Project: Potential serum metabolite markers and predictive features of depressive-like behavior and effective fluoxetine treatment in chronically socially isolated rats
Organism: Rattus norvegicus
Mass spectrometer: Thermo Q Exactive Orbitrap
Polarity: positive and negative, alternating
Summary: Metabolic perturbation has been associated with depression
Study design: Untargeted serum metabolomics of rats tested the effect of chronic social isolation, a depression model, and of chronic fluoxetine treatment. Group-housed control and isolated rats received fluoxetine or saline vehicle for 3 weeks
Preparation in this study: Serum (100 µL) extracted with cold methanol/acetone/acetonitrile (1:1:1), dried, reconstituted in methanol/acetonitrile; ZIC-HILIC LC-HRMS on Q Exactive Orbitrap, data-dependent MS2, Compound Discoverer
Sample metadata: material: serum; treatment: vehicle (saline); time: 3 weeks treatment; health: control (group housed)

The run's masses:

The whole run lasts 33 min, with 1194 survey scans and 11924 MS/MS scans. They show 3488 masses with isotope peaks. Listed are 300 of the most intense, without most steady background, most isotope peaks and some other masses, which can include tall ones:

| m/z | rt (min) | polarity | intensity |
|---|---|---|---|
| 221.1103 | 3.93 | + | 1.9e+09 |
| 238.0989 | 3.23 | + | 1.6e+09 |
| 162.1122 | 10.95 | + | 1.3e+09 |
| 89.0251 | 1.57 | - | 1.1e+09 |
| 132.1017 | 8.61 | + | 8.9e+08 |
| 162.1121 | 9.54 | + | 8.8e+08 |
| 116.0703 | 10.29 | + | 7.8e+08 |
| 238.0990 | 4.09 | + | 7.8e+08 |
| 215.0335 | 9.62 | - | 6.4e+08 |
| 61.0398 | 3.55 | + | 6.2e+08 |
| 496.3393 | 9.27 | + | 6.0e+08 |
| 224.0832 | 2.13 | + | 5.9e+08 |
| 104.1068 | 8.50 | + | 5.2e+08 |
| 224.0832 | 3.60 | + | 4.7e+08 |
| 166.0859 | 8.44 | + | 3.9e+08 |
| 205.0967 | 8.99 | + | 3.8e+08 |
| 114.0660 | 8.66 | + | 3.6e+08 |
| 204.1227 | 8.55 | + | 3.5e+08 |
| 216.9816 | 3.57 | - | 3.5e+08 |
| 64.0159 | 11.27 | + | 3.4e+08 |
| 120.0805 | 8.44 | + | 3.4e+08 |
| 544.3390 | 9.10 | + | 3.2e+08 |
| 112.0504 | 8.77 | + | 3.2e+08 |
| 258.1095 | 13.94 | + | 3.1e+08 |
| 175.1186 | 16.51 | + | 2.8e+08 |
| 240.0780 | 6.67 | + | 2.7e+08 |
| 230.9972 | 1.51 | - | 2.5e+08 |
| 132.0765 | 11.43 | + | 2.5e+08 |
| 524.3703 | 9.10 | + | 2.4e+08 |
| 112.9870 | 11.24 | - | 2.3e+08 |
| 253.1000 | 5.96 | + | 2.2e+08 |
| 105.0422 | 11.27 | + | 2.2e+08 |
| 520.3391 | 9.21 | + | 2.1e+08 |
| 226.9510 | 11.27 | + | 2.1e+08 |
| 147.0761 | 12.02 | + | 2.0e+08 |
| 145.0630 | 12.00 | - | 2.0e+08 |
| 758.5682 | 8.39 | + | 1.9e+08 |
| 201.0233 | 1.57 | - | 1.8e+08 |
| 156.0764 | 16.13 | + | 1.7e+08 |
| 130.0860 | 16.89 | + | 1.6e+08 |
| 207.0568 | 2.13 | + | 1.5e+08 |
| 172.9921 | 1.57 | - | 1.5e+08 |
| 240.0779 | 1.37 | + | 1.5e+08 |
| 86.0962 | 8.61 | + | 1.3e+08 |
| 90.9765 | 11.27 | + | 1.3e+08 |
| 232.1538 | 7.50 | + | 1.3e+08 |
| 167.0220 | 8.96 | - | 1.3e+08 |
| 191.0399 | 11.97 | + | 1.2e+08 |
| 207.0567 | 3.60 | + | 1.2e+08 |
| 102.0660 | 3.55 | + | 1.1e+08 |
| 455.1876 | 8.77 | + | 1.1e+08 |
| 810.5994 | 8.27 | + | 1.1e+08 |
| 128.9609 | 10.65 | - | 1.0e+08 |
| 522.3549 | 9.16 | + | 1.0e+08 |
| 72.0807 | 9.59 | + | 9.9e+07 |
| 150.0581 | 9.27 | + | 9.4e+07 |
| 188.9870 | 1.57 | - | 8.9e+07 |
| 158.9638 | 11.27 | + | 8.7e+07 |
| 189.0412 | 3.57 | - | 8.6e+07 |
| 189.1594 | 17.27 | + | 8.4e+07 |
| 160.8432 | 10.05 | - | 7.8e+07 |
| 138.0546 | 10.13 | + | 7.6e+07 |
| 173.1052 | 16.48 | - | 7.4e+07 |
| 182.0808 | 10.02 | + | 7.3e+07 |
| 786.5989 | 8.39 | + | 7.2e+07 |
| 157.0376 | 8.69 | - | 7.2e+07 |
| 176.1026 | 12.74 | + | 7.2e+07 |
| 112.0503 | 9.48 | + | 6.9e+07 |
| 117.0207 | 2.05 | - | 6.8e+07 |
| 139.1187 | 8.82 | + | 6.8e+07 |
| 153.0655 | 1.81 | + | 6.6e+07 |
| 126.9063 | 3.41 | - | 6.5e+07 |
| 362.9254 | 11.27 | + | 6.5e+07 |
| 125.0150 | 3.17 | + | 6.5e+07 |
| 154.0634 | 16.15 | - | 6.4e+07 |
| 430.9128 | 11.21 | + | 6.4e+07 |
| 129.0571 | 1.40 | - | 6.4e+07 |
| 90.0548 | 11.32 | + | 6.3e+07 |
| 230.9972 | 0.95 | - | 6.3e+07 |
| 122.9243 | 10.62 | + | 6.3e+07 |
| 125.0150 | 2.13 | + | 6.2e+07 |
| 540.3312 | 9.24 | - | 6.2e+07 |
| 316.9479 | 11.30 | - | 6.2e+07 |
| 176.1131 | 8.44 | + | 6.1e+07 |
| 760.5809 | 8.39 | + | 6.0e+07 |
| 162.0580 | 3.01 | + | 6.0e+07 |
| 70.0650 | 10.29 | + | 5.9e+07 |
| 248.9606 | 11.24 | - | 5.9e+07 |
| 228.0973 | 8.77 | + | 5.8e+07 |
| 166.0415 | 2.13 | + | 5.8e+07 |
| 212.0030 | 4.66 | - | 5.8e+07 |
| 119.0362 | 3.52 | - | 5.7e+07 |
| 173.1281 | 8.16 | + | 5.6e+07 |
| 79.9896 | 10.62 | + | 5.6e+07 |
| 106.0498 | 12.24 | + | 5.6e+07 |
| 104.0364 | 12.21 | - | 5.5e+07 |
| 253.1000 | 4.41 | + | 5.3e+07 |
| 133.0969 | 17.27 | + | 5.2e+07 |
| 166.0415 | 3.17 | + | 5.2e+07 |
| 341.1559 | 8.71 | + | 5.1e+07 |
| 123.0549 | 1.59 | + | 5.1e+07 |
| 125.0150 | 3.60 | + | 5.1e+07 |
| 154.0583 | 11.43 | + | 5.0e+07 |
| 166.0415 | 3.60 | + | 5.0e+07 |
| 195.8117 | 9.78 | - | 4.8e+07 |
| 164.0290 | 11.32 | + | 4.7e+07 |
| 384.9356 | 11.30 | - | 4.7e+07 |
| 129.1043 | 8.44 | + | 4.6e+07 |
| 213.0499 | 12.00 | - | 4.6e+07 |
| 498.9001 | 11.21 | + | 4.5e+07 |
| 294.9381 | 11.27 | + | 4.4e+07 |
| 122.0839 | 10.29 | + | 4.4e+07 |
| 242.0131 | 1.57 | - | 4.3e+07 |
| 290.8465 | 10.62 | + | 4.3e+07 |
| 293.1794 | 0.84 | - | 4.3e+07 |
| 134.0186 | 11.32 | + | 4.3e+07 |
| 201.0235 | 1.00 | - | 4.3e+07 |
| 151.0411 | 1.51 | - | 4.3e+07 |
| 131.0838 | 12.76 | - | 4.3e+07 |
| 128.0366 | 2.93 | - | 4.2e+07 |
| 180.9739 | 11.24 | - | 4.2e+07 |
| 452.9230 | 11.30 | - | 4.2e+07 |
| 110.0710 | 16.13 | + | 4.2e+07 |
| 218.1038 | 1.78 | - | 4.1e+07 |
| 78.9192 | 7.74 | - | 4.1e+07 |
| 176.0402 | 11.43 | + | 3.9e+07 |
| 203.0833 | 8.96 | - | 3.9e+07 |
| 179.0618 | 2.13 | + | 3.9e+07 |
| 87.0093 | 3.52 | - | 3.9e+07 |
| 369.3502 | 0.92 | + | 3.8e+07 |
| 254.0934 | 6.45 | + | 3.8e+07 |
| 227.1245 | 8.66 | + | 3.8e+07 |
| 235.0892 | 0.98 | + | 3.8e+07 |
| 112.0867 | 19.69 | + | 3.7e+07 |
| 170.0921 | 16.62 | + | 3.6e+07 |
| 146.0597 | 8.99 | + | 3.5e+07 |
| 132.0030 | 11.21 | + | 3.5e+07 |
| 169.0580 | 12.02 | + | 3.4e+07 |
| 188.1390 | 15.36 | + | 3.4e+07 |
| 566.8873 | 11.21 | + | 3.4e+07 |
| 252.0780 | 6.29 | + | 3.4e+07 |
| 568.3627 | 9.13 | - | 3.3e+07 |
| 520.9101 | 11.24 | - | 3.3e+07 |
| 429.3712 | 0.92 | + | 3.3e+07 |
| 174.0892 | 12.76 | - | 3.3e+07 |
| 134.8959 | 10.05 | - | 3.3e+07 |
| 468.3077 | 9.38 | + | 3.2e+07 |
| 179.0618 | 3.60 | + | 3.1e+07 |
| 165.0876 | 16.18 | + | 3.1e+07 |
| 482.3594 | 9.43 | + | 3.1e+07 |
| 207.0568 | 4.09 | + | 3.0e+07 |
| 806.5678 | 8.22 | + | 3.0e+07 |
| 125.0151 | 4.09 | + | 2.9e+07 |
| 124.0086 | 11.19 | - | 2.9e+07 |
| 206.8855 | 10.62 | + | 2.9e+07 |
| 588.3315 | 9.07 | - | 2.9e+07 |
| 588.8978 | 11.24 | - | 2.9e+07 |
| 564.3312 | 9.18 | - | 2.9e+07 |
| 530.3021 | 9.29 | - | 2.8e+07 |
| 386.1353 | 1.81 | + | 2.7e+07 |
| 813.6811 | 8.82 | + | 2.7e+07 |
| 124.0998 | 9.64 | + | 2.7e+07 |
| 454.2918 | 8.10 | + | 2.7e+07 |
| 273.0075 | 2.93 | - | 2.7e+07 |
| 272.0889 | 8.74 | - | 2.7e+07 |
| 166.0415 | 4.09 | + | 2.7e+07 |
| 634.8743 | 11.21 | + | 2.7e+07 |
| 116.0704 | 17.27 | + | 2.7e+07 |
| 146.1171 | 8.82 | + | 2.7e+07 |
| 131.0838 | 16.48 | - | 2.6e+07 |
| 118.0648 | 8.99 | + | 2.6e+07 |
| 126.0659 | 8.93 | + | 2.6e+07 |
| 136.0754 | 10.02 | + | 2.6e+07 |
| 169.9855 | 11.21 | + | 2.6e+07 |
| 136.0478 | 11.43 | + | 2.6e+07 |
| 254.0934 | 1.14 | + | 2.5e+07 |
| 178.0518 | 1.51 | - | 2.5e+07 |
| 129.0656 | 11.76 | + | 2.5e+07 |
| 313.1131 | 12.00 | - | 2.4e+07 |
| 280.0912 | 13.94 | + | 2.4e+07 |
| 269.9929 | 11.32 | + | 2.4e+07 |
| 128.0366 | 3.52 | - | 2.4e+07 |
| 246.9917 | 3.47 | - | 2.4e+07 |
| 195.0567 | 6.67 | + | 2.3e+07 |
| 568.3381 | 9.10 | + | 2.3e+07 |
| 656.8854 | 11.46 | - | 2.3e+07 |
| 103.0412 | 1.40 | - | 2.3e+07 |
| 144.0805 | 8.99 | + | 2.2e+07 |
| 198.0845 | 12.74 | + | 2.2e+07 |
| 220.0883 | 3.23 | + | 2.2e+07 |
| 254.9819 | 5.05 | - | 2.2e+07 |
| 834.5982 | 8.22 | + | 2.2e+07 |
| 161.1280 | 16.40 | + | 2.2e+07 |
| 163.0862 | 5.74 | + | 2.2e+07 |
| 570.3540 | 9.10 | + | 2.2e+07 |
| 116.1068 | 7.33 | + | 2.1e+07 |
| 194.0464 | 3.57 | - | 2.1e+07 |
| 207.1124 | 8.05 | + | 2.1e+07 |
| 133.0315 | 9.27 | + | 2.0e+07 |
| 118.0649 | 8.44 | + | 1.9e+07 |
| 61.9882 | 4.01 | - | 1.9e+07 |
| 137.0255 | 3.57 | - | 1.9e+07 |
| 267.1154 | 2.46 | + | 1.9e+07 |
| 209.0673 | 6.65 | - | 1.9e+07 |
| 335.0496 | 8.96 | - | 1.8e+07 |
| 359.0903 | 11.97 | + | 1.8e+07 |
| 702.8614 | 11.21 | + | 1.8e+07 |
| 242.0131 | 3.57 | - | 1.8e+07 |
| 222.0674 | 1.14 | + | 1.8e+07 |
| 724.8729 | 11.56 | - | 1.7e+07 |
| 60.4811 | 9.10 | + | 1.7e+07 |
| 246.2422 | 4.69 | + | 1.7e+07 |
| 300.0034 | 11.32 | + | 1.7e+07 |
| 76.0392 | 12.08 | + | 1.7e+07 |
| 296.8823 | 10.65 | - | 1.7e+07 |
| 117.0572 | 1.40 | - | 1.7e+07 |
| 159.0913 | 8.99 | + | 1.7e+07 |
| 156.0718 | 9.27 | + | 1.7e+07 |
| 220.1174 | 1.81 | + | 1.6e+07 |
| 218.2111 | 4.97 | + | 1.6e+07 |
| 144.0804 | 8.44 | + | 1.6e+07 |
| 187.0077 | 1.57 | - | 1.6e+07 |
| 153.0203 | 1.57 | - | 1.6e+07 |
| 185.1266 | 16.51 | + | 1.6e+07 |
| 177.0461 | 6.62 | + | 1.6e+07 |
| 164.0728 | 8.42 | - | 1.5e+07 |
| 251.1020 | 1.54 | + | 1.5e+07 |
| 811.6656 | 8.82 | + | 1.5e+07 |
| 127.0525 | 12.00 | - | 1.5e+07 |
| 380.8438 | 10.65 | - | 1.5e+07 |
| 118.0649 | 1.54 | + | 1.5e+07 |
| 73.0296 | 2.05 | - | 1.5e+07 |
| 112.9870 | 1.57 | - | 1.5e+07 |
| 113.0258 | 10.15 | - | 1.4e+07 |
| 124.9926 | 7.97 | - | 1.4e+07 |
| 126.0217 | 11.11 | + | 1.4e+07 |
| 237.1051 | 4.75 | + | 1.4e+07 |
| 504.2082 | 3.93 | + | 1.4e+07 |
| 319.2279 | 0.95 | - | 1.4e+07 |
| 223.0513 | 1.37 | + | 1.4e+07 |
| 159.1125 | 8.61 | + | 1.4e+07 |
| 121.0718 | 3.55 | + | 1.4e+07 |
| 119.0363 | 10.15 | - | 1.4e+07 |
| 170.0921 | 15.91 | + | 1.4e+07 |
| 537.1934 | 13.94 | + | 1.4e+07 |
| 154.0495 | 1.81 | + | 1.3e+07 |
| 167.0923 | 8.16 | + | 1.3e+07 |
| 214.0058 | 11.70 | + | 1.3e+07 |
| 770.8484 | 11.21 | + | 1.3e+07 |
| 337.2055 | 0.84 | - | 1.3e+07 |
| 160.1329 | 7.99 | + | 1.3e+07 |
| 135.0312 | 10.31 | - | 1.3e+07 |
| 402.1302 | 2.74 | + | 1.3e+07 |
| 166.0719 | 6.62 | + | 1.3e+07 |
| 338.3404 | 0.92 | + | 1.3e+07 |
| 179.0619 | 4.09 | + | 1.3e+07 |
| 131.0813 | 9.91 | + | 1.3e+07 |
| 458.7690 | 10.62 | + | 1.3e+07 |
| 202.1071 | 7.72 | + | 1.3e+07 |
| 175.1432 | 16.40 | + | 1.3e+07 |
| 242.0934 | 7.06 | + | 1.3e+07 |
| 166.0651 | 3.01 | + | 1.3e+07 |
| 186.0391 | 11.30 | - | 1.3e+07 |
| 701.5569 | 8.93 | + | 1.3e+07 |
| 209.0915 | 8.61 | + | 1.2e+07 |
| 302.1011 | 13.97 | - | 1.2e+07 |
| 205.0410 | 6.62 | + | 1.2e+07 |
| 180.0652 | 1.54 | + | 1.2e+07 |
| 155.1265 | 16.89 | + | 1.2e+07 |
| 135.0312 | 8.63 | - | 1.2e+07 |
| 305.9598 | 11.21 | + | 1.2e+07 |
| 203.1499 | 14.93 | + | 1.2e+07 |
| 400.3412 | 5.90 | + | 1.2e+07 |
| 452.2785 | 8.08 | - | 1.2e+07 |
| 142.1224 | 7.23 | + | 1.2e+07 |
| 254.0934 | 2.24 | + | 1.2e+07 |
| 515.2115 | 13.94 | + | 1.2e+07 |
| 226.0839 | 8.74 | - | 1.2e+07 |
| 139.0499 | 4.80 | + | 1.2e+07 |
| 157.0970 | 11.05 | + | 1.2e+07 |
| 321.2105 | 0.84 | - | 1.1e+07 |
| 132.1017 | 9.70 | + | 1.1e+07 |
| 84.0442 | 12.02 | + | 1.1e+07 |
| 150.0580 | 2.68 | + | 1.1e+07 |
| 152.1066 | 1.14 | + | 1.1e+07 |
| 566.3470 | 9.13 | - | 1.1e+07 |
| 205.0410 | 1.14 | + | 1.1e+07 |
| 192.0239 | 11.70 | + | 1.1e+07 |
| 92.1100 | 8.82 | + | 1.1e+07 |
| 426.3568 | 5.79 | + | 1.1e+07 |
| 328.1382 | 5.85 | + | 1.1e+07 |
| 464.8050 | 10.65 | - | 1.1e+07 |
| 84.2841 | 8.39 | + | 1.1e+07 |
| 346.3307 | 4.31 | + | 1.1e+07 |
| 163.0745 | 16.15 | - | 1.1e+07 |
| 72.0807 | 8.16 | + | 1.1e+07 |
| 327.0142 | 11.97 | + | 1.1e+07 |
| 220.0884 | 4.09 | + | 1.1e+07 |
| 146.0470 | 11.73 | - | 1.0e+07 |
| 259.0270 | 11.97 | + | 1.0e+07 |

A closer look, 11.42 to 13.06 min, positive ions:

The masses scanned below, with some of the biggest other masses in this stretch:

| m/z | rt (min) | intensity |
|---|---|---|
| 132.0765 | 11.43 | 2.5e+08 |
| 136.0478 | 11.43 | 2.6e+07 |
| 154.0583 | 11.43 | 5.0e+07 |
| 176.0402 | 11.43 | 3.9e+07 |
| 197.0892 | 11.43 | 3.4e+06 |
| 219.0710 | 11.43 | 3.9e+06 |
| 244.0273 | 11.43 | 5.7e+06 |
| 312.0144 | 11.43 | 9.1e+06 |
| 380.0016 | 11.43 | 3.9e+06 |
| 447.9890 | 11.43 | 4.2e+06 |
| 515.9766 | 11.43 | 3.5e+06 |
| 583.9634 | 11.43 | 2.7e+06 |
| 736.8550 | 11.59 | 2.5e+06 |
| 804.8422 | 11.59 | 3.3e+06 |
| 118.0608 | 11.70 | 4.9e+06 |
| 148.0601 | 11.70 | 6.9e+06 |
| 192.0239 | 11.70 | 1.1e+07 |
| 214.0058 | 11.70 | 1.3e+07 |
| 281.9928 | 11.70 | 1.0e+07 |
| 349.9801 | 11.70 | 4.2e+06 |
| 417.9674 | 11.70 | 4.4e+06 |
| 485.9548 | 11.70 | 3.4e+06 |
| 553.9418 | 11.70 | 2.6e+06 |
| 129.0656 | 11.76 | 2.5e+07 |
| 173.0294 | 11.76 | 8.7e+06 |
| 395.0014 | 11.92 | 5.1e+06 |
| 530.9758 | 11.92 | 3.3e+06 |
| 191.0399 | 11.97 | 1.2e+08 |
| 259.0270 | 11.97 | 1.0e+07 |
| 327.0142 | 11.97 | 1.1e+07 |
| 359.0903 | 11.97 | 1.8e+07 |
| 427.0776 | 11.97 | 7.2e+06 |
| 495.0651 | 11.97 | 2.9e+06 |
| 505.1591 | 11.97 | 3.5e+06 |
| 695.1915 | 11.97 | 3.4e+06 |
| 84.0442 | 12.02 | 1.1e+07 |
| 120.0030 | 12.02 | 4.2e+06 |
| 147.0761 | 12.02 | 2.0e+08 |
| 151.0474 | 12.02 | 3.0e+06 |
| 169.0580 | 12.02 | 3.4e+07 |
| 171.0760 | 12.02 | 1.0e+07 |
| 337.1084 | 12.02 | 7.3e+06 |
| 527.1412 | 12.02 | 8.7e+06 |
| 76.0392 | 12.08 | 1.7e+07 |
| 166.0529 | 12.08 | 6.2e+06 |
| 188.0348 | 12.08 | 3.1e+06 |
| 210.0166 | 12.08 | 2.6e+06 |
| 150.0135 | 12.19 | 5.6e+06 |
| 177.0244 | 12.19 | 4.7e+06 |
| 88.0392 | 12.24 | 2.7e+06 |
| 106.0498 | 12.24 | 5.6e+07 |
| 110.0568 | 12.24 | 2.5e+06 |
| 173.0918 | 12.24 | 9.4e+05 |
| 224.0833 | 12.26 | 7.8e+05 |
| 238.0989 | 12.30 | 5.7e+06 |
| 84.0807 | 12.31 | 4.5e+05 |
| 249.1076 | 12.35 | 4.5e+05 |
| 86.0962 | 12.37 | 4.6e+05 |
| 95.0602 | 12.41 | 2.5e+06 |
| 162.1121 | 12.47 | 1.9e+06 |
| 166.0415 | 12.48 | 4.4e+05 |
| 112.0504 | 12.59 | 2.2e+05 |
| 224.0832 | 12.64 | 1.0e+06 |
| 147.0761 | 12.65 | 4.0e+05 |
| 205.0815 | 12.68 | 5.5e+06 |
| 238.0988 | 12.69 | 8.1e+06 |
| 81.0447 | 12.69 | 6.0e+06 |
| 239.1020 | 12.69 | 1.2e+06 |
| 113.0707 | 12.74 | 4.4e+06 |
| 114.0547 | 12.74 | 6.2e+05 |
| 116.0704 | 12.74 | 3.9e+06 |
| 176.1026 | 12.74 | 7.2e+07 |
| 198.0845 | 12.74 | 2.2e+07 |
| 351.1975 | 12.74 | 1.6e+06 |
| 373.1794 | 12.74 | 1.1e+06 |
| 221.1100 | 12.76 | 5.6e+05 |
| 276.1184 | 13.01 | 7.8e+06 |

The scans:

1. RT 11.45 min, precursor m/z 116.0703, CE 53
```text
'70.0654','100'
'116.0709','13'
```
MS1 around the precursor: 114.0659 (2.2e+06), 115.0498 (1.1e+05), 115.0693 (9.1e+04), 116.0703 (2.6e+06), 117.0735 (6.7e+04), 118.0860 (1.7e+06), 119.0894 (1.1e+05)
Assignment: Ion C5H10NO2+, likely [M+H]+ of C5H9NO2; structure open. Likely class: Carboxylic acids and derivatives. A better scan would help confirm this.
Peak assignments: 116.0709 precursor; 70.0654 C4H8N+
Candidates for C5H9NO2 [M+H]+, with the chance of each: Proline, O=C(O)C1CCCN1 0.31; Allylglycine, C=CCC(N)C(=O)O 0.03; other 0.66

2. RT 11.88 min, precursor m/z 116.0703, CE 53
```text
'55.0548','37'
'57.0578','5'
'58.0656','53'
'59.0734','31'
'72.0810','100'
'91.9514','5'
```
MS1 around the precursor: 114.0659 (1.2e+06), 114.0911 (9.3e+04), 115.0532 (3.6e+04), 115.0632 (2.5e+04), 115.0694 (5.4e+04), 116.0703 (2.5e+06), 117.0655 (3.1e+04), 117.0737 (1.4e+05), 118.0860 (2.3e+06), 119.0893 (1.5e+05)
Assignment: Composition C5H10NO2+; not identified further.
Peak assignments: 72.0810 C4H10N+; 58.0656 C3H8N+; 55.0548 C4H7+

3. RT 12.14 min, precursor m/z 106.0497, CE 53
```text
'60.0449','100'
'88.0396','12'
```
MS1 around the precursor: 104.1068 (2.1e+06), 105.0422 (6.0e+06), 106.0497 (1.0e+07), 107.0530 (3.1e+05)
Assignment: [M+H]+ of C3H7NO3: SERINE, NC(CO)C(=O)O. Likely class: Carboxylic acids and derivatives.
Peak assignments: 88.0396 C3H6NO2+; 60.0449 C2H6NO+
Candidates for C3H7NO3 [M+H]+, with the chance of each: SERINE, NC(CO)C(=O)O 0.92; other 0.08

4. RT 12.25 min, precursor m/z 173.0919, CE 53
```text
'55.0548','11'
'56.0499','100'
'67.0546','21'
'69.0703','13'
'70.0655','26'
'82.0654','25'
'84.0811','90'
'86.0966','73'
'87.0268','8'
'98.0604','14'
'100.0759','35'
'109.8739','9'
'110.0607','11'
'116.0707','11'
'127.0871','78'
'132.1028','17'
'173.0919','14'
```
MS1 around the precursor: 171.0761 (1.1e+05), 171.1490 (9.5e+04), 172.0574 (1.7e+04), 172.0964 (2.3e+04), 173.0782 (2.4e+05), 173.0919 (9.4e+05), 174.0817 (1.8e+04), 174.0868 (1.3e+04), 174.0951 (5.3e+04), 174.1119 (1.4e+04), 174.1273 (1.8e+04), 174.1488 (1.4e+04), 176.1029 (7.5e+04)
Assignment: Composition C7H13N2O3+; not identified further. Likely class: Carboxylic acids and derivatives.
Peak assignments: 173.0919 precursor; 127.0871 C6H11N2O+; 116.0707 C5H10NO2+; 110.0607 C6H8NO+; 100.0759 C5H10NO+; 98.0604 C5H8NO+; 86.0966 C5H12N+; 84.0811 C5H10N+; 82.0654 C5H8N+; 70.0655 C4H8N+; 69.0703 C5H9+; 67.0546 C5H7+; 56.0499 C3H6N+; 55.0548 C4H7+

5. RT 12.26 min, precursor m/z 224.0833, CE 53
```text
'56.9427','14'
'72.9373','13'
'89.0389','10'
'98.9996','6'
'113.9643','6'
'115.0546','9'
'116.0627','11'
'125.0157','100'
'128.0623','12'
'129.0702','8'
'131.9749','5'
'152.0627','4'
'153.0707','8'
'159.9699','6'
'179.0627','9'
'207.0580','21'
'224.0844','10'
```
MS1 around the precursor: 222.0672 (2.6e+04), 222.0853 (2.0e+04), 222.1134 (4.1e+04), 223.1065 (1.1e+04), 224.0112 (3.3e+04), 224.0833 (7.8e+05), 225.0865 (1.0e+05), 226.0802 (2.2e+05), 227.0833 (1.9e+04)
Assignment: Composition C12H15ClNO+; not identified further. Likely class: Benzene and substituted derivatives.
Peak assignments: 224.0844 precursor; 207.0580 C12H12ClO+; 179.0627 C11H12Cl+; 129.0702 C10H9+; 128.0623 C10H8+•; 125.0157 C7H6Cl+; 116.0627 C9H8+•; 115.0546 C9H7+; 98.9996 C5H4Cl+; 89.0389 C7H5+

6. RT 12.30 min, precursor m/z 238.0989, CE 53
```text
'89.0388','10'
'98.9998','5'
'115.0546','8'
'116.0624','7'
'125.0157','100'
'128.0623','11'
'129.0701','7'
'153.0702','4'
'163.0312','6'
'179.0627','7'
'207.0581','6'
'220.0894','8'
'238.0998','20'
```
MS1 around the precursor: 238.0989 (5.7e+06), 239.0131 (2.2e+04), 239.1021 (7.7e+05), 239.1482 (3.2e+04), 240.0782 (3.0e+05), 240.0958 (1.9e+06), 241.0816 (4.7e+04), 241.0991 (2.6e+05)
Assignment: Level 2: Ketamine | C13H16ClNO | [M+H]+ | O=C1CCCCC1(NC)c1ccccc1Cl. Belongs to Benzenoids / Benzene and substituted derivatives.
Peak assignments: 238.0998 precursor; 163.0312 C10H8Cl+; 129.0701 C10H9+; 128.0623 C10H8+•; 125.0157 C7H6Cl+ chlorobenzyl; 115.0546 C9H7+; 98.9998 C5H4Cl+; 89.0388 C7H5+

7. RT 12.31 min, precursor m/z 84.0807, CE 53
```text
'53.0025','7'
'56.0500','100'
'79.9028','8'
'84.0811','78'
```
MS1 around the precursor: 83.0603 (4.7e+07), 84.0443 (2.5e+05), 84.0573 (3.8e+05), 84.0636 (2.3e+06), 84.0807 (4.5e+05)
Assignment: Composition C5H10N+; not identified further.
Peak assignments: 84.0811 precursor; 56.0500 C3H6N+
Candidates for C5H9N [M+H]+, with the chance of each: 1-methyl-1-azaspiro[2.2]pentane, CN1CC12CC2 0.07; 2-Methylbutyronitrile, CCC(C)C#N 0.04; N-ethylcyclopropen-1-amine, CCNC1=CC1 0.04; other 0.85

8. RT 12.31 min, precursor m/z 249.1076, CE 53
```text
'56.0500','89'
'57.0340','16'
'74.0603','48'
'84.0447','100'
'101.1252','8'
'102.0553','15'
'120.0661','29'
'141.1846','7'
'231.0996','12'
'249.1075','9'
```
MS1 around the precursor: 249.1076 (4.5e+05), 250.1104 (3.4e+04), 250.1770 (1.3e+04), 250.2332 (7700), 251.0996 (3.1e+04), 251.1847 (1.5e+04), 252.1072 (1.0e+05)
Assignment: Ion C9H17N2O6+, likely [M+H]+ of C9H16N2O6; structure open. Likely class: Carboxylic acids and derivatives.
Peak assignments: 249.1075 precursor; 120.0661 C4H10NO3+; 102.0553 C4H8NO2+; 84.0447 C4H6NO+; 74.0603 C3H8NO+; 57.0340 C3H5O+; 56.0500 C3H6N+
Candidates for C9H16N2O6 [M+H]+, with the chance of each: gamma-glutamylthreonine, CC(O)C(NC(=O)CCC(N)C(=O)O)C(=O)O 0.10; Glu-Thr, CC(O)C(NC(=O)C(N)CCC(=O)O)C(=O)O 0.08; other 0.82

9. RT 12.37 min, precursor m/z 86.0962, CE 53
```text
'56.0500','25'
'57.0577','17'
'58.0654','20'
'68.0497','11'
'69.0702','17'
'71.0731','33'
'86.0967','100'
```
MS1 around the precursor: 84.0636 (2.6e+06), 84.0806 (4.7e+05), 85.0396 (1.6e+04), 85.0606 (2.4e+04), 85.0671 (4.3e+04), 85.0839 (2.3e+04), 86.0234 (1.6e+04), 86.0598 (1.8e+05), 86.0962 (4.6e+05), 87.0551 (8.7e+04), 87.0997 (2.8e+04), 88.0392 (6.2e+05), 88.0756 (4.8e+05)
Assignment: Composition C5H12N+; not identified further.
Peak assignments: 86.0967 precursor; 69.0702 C5H9+; 58.0654 C3H8N+; 56.0500 C3H6N+

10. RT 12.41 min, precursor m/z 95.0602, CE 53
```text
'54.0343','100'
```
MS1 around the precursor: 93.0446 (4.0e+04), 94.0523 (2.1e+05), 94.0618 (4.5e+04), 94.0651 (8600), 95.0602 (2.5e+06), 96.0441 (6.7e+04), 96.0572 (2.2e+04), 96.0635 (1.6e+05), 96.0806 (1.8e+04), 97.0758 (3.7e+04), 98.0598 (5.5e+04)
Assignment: Composition C5H7N2+; not identified further.
Peak assignments: 54.0343 C3H4N+

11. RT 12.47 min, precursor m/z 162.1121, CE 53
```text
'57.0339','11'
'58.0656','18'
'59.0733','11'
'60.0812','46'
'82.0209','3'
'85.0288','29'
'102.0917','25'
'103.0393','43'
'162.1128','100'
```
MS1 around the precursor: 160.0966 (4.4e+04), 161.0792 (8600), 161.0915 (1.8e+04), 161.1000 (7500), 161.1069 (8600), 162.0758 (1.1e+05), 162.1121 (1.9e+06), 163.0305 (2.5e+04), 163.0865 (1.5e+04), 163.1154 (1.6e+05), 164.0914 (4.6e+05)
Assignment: Composition C7H16NO3+; not identified further. Likely class: Organonitrogen compounds.
Peak assignments: 162.1128 precursor; 103.0393 C4H7O3+; 102.0917 C5H12NO+; 85.0288 C4H5O2+; 60.0812 C3H10N+; 58.0656 C3H8N+; 57.0339 C3H5O+

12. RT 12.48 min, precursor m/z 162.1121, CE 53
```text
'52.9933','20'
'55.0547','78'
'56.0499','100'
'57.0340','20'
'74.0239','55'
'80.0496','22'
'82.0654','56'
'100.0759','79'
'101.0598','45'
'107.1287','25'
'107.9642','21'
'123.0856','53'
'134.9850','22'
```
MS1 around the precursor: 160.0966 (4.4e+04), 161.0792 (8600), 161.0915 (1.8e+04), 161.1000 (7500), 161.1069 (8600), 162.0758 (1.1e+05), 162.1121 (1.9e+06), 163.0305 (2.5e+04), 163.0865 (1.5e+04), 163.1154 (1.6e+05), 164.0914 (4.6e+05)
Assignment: Composition C7H16NO3+; not identified further.
Peak assignments: 101.0598 C5H9O2+; 100.0759 C5H10NO+; 82.0654 C5H8N+; 80.0496 C5H6N+; 74.0239 C2H4NO2+; 57.0340 C3H5O+; 56.0499 C3H6N+; 55.0547 C4H7+

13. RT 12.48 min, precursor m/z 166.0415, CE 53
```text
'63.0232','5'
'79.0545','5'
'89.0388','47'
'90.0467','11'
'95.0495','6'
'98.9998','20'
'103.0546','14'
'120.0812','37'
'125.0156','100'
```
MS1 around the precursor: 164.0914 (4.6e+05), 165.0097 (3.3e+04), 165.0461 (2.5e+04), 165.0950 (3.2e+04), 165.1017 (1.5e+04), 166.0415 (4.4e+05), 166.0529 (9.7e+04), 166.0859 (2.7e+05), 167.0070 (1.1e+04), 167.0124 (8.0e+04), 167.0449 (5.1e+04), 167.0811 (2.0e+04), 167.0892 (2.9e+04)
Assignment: Composition C9H9ClN+; not identified further. Likely class: Benzene and substituted derivatives.
Peak assignments: 125.0156 C7H6Cl+; 103.0546 C8H7+; 98.9998 C5H4Cl+; 90.0467 C7H6+•; 89.0388 C7H5+; 79.0545 C6H7+; 63.0232 C5H3+

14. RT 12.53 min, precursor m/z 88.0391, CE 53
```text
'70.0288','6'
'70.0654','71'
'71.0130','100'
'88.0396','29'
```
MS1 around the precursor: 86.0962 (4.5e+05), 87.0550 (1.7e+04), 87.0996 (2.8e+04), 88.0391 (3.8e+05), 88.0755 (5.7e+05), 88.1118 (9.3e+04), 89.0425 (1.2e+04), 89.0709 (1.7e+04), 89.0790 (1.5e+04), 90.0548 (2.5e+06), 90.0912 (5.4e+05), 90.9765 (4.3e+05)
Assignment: This mass peaks at the same time as that of scan 3, whose fragments include this mass, so it may be a piece broken off in the ion source. Without that clue: Composition C3H6NO2+; not identified further.
Peak assignments: 88.0396 precursor; 71.0130 C3H3O2+; 70.0288 C3H4NO+

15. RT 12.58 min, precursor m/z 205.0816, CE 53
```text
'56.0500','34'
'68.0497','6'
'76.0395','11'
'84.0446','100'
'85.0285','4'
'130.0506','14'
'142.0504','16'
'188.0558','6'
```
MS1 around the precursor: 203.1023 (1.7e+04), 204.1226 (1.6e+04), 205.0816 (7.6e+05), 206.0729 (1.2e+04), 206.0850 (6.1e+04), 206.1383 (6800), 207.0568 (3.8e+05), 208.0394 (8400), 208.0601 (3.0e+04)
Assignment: C7H12N2O5, seen as [M+H]+. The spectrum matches Glutamylglycine, C(CC(N)C(=O)O)C(=O)NCC(=O)O (MSI level 2). A positional isomer or stereoisomer could give the same spectrum. Belongs to Organic acids and derivatives / Carboxylic acids and derivatives.
Peak assignments: 188.0558 C7H10NO5+; 142.0504 C6H8NO3+; 130.0506 C5H8NO3+; 85.0285 C4H5O2+; 84.0446 C4H6NO+; 76.0395 C2H6NO2+; 68.0497 C4H6N+; 56.0500 C3H6N+

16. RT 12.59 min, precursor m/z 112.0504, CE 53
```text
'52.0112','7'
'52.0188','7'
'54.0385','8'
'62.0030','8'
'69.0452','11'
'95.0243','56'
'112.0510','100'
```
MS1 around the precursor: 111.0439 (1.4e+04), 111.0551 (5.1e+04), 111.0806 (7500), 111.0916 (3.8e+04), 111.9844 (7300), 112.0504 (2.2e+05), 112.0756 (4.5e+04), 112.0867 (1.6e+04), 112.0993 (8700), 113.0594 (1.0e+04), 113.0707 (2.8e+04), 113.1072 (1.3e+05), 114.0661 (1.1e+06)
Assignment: Ion C4H6N3O+, likely [M+H]+ of C4H5N3O; structure open.
Peak assignments: 112.0510 precursor; 95.0243 C4H3N2O+; 69.0452 C3H5N2+; 52.0188 C3H2N+
Candidates for C4H5N3O [M+H]+, with the chance of each: Cytosine, N=c1ccnc(O)[nH]1 0.47; other 0.53

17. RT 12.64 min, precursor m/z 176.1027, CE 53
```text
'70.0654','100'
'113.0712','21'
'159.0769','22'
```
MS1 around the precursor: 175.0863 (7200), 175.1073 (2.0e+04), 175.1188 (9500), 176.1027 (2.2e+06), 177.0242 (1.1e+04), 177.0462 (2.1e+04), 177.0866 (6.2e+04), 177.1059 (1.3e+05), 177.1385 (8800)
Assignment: [M+H]+, C6H13N3O3, N=C(O)NCCCC(N)C(=O)O, Citrulline [level 2]. (Organic acids and derivatives > Carboxylic acids and derivatives).
Peak assignments: 159.0769 C6H11N2O3+; 113.0712 C5H9N2O+; 70.0654 C4H8N+

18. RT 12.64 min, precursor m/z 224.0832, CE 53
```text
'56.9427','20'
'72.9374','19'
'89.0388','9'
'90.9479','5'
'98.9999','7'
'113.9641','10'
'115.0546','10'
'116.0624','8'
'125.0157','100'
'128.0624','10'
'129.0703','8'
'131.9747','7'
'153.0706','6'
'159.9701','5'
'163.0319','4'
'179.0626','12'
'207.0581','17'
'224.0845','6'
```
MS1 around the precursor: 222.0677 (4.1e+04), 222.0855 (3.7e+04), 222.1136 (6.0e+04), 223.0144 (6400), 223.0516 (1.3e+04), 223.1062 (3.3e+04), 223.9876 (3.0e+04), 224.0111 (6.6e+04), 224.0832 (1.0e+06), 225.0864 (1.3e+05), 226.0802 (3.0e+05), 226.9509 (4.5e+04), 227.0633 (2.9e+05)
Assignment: Composition C12H15ClNO+; not identified further. Likely class: Benzene and substituted derivatives.
Peak assignments: 224.0845 precursor; 207.0581 C12H12ClO+; 179.0626 C11H12Cl+; 163.0319 C10H8Cl+; 129.0703 C10H9+; 128.0624 C10H8+•; 125.0157 C7H6Cl+; 115.0546 C9H7+; 98.9999 C5H4Cl+; 89.0388 C7H5+

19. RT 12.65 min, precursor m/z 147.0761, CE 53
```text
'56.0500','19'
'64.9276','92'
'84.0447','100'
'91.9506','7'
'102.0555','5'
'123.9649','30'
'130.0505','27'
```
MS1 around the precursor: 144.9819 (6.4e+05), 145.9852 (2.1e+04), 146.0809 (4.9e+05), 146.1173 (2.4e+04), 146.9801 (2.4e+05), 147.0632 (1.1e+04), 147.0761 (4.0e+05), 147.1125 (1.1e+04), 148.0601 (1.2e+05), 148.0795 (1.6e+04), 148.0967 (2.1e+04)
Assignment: [M+H]+ of C5H10N2O3, probably Glutamine, NC(=O)CCC(N)C(=O)O. Likely class: Carboxylic acids and derivatives.
Peak assignments: 130.0505 C5H8NO3+; 102.0555 C4H8NO2+; 84.0447 C4H6NO+; 56.0500 C3H6N+
Candidates for C5H10N2O3 [M+H]+, with the chance of each: Glutamine, NC(=O)CCC(N)C(=O)O 0.87; other 0.13

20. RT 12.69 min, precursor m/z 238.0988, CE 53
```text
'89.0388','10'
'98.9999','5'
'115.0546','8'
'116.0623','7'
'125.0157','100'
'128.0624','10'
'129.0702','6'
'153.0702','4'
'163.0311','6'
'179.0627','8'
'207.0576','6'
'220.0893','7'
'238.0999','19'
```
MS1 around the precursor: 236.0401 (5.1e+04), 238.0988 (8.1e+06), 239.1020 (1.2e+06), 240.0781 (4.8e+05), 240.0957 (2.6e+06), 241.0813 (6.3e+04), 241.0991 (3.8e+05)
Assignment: [M+H]+, C13H16ClNO, c1(Cl)ccccc1C1(NC)CCCCC1=O, Ketamine [level 2] Regioisomers cannot be ruled out by MS2. Compound class: Benzenoids / Benzene and substituted derivatives.
Peak assignments: 238.0999 precursor; 163.0311 C10H8Cl+; 129.0702 C10H9+; 125.0157 C7H6Cl+ chlorobenzyl; 115.0546 C9H7+; 98.9999 C5H4Cl+; 89.0388 C7H5+

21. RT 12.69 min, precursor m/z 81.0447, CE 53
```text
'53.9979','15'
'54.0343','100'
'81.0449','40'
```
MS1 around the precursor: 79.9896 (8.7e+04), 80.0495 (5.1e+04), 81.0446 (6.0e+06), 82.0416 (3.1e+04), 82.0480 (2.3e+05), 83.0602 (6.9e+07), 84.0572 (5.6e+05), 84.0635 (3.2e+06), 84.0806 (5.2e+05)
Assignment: Ion C4H5N2+, likely [M+H]+ of C4H4N2; structure open.
Peak assignments: 81.0449 precursor; 54.0343 C3H4N+
Candidates for C4H4N2 [M+H]+, with the chance of each: Pyrimidine, c1cncnc1 0.29; Pyridazine, c1ccnnc1 0.07; Pyrazine, c1cnccn1 0.07; other 0.57

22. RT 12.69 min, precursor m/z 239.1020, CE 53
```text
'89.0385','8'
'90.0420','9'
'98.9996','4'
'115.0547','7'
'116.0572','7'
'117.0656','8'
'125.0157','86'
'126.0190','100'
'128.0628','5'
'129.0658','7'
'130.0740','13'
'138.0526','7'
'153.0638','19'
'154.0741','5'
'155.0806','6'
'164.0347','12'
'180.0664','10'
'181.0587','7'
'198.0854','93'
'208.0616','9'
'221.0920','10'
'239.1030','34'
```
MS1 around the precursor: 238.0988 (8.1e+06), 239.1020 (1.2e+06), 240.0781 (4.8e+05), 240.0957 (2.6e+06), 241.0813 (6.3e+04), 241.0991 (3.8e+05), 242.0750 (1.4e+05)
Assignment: Composition C13H17ClNO+; not identified further. What was isolated is the M+1 isotope of that ion.

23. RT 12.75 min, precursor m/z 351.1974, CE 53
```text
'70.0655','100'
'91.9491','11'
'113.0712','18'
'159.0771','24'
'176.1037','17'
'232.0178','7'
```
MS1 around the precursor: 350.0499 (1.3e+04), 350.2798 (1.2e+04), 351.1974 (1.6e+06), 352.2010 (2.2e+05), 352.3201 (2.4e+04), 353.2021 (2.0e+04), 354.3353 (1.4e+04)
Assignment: Comes out with scan 17, and together they fit one molecule, C6H13N3O3, as [M+H]+ there and [2M+H]+ here. That would make the ion C12H27N6O6+.
Peak assignments: 176.1037 C6H14N3O3+; 159.0771 C6H11N2O3+; 113.0712 C5H9N2O+; 70.0655 C4H8N+

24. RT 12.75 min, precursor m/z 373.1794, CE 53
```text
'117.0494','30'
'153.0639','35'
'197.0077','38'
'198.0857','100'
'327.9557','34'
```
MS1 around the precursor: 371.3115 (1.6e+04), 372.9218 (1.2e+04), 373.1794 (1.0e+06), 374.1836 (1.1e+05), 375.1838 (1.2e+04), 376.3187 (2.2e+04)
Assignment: Comes out with scan 17, and together they fit one molecule, C6H13N3O3, as [M+H]+ there and [2M+Na]+ here. [2M+Na]+ of C6H13N3O3; best candidate, uncertain: Citrulline, NC(=O)NCCCC(N)C(=O)O. This ion alone may not settle the call.
Peak assignments: 198.0857 C6H13N3NaO3+; 153.0639 C5H10N2NaO2+

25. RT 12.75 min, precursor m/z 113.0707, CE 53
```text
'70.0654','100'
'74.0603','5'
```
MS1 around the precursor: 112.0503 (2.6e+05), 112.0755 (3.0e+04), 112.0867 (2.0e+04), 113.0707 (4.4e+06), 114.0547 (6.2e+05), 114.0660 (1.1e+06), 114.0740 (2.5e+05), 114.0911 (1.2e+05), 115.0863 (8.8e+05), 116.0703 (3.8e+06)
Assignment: Comes out with scan 17, which has this ion among its fragments, so it may be a piece broken off in the ion source. Without that clue: Composition C5H9N2O+; not identified further.
Peak assignments: 74.0603 C3H8NO+; 70.0654 C4H8N+

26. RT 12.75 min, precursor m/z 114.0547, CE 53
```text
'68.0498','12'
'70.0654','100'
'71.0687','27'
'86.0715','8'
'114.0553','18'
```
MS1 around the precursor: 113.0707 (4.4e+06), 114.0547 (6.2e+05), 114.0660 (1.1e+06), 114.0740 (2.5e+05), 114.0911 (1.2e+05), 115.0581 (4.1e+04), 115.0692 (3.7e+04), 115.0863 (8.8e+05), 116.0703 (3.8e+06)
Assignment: Ion C5H8NO2+, likely [M+H]+ of C5H7NO2; structure open.
Peak assignments: 114.0553 precursor; 70.0654 C4H8N+; 68.0498 C4H6N+
Candidates for C5H7NO2 [M+H]+, with the chance of each: 3,4-Dihydro-2H-pyrrole-5-carboxylic acid, O=C(O)C1=NCCC1 0.24; 6-oxa-1-azabicyclo[3.2.0]heptan-7-one, O=C1OC2CCCN12 0.05; other 0.71

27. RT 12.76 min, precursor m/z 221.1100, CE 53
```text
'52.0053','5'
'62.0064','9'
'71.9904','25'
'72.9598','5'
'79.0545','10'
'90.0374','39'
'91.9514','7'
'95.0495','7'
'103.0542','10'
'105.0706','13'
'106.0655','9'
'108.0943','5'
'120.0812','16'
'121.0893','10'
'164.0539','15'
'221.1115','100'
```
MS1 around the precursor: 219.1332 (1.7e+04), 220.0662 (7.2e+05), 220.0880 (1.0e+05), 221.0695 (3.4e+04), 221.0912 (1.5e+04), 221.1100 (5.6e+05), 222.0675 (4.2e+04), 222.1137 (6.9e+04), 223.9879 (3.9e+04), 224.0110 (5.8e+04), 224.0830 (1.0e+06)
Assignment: Formula C12H16N2S, ion [M+H]+. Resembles Xylazine (Cc1cccc(C)c1NC1=NCCCS1) but not peak for peak; possibly an isomer. Belongs to Benzene and substituted derivatives.
Peak assignments: 221.1115 precursor; 164.0539 C9H10NS+; 121.0893 C8H11N+•; 120.0812 C8H10N+; 106.0655 C7H8N+; 105.0706 C8H9+; 103.0542 C8H7+; 90.0374 C3H8NS+; 79.0545 C6H7+; 71.9904 C2H2NS+; 62.0064 CH4NS+

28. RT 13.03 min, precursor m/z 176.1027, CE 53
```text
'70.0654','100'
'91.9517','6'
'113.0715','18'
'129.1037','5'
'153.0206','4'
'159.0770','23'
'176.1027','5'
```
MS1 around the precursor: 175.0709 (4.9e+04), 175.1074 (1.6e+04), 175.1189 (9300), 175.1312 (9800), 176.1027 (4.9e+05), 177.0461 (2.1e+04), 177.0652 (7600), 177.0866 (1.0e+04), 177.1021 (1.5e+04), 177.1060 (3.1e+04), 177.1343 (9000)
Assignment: [M+H]+ of C6H13N3O3: Citrulline, NC(=O)NCCCC(N)C(=O)O. Likely class: Carboxylic acids and derivatives.
Peak assignments: 176.1027 precursor; 159.0770 C6H11N2O3+; 113.0715 C5H9N2O+; 70.0654 C4H8N+
Candidates for C6H13N3O3 [M+H]+, with the chance of each: Citrulline, NC(=O)NCCCC(N)C(=O)O 0.93; other 0.07

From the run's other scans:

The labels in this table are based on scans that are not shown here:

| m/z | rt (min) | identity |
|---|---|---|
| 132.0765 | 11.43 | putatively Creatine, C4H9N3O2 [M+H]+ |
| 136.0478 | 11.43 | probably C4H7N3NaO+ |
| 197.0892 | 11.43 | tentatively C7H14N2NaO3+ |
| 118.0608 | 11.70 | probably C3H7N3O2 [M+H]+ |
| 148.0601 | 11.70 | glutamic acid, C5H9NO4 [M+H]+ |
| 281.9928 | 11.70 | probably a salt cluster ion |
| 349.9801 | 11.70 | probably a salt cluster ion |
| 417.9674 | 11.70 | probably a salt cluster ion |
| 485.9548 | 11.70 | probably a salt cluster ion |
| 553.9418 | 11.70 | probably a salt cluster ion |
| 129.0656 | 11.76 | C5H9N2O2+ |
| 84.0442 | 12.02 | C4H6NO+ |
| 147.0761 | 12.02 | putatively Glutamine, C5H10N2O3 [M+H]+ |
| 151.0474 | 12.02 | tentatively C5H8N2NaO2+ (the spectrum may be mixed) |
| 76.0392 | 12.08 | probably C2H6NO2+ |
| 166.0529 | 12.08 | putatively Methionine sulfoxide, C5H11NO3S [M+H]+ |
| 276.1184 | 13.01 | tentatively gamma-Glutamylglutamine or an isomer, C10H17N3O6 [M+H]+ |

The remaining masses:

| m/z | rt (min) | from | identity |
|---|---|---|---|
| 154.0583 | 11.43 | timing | probably [M+Na]+ of the molecule that gives 132.0765 (putatively Creatine) |
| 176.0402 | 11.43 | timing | probably [M+2Na-H]+ of the molecule that gives 132.0765 (putatively Creatine) |
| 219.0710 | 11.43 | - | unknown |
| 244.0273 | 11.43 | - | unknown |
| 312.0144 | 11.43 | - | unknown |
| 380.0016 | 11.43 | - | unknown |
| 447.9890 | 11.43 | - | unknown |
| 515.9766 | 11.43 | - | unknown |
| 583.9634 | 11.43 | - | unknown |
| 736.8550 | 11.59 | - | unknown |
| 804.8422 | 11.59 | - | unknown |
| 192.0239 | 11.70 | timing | probably [M+2Na-H]+ of the molecule that gives 148.0601 (glutamic acid) |
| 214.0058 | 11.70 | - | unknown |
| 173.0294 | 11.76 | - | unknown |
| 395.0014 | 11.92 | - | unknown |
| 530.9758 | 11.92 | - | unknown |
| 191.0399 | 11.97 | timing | probably [M+2Na-H]+ of the molecule that gives 147.0761 (putatively Glutamine) |
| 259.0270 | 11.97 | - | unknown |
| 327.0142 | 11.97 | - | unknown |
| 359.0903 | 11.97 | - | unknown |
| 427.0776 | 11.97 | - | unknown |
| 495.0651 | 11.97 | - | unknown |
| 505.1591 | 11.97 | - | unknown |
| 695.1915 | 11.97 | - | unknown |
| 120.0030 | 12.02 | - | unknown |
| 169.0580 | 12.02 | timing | probably [M+Na]+ of the molecule that gives 147.0761 (putatively Glutamine) |
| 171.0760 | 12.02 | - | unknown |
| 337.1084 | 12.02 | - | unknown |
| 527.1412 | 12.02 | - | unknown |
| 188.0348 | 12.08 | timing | probably [M+Na]+ of the molecule that gives 166.0529 (putatively Methionine sulfoxide) |
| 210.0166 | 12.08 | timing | probably [M+2Na-H]+ of the molecule that gives 166.0529 (putatively Methionine sulfoxide) |
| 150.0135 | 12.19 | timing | probably [M+2Na-H]+ of the molecule that gives 106.0498 (SERINE) |
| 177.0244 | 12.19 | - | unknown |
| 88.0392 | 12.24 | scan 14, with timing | C3H6NO2+, probably an in-source fragment of the molecule that gives 106.0498 (SERINE) |
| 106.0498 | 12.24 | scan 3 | SERINE, C3H7NO3 [M+H]+ |
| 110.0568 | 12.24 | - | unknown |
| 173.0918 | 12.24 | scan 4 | C7H13N2O3+ |
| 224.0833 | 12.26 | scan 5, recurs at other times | C12H15ClNO+ (perhaps background, or a peak's tail) |
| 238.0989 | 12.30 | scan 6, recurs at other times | putatively Ketamine, C13H16ClNO [M+H]+ (perhaps background, or a peak's tail) |
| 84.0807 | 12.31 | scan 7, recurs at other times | C5H10N+ (perhaps background, or a peak's tail) |
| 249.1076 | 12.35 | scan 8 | probably C9H16N2O6 [M+H]+ |
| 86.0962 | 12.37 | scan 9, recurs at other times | C5H12N+ (perhaps background, or a peak's tail) |
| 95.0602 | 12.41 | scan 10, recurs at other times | C5H7N2+ (perhaps background, or a peak's tail) |
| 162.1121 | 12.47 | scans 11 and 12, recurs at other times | C7H16NO3+ (perhaps background, or a peak's tail) |
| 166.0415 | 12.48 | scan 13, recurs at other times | C9H9ClN+ (perhaps background, or a peak's tail) |
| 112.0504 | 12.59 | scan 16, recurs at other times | probably C4H5N3O [M+H]+ (perhaps background, or a peak's tail) |
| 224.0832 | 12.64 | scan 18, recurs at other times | C12H15ClNO+ (perhaps background, or a peak's tail) |
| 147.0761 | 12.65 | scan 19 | likely Glutamine, C5H10N2O3 [M+H]+ |
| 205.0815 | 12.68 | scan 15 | putatively Glutamylglycine, C7H12N2O5 [M+H]+ |
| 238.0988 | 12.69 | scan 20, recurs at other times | putatively Ketamine, C13H16ClNO [M+H]+ (perhaps background, or a peak's tail) |
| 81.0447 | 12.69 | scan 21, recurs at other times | probably C4H4N2 [M+H]+ (perhaps background, or a peak's tail) |
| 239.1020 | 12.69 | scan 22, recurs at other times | perhaps an isotope peak of C13H17ClNO+ (perhaps background, or a peak's tail) |
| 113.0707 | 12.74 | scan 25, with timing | C5H9N2O+, probably an in-source fragment of the molecule that gives 176.1026 (putatively Citrulline) |
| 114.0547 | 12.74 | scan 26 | probably C5H7NO2 [M+H]+ |
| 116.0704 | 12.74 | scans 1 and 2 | probably C5H9NO2 [M+H]+ |
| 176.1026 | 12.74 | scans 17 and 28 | putatively Citrulline, C6H13N3O3 [M+H]+ |
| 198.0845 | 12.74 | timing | probably [M+Na]+ of the molecule that gives 176.1026 (putatively Citrulline) |
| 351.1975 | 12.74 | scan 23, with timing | probably [2M+H]+ of the molecule that gives 176.1026 (putatively Citrulline) |
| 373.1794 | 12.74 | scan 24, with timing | probably [2M+Na]+ of the molecule that gives 176.1026 (putatively Citrulline) |
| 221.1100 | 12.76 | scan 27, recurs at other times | tentatively Xylazine or an isomer, C12H16N2S [M+H]+ (perhaps background, or a peak's tail) |

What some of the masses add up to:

- At 11.43 min, 3 masses probably come from one molecule, putatively Creatine (C4H9N3O2): 132.0765 [M+H]+, 154.0583 [M+Na]+ and 176.0402 [M+2Na-H]+.
- At 11.70 min, 2 masses probably come from one molecule, glutamic acid (C5H9NO4): 148.0601 [M+H]+ and 192.0239 [M+2Na-H]+.
- At 12.02 min, 3 masses probably come from one molecule, putatively Glutamine (C5H10N2O3): 147.0761 [M+H]+, 169.0580 [M+Na]+ and 191.0399 [M+2Na-H]+.
- At 12.08 min, 3 masses probably come from one molecule, putatively Methionine sulfoxide (C5H11NO3S): 166.0529 [M+H]+, 188.0348 [M+Na]+ and 210.0166 [M+2Na-H]+.
- At 12.24 min, 3 masses probably come from one molecule, SERINE (C3H7NO3): 106.0498 [M+H]+, 150.0135 [M+2Na-H]+ and 88.0392 fragment.
- At 12.74 min, 5 masses probably come from one molecule, putatively Citrulline (C6H13N3O3): 176.1026 [M+H]+, 198.0845 [M+Na]+, 351.1975 [2M+H]+, 373.1794 [2M+Na]+ and 113.0707 fragment.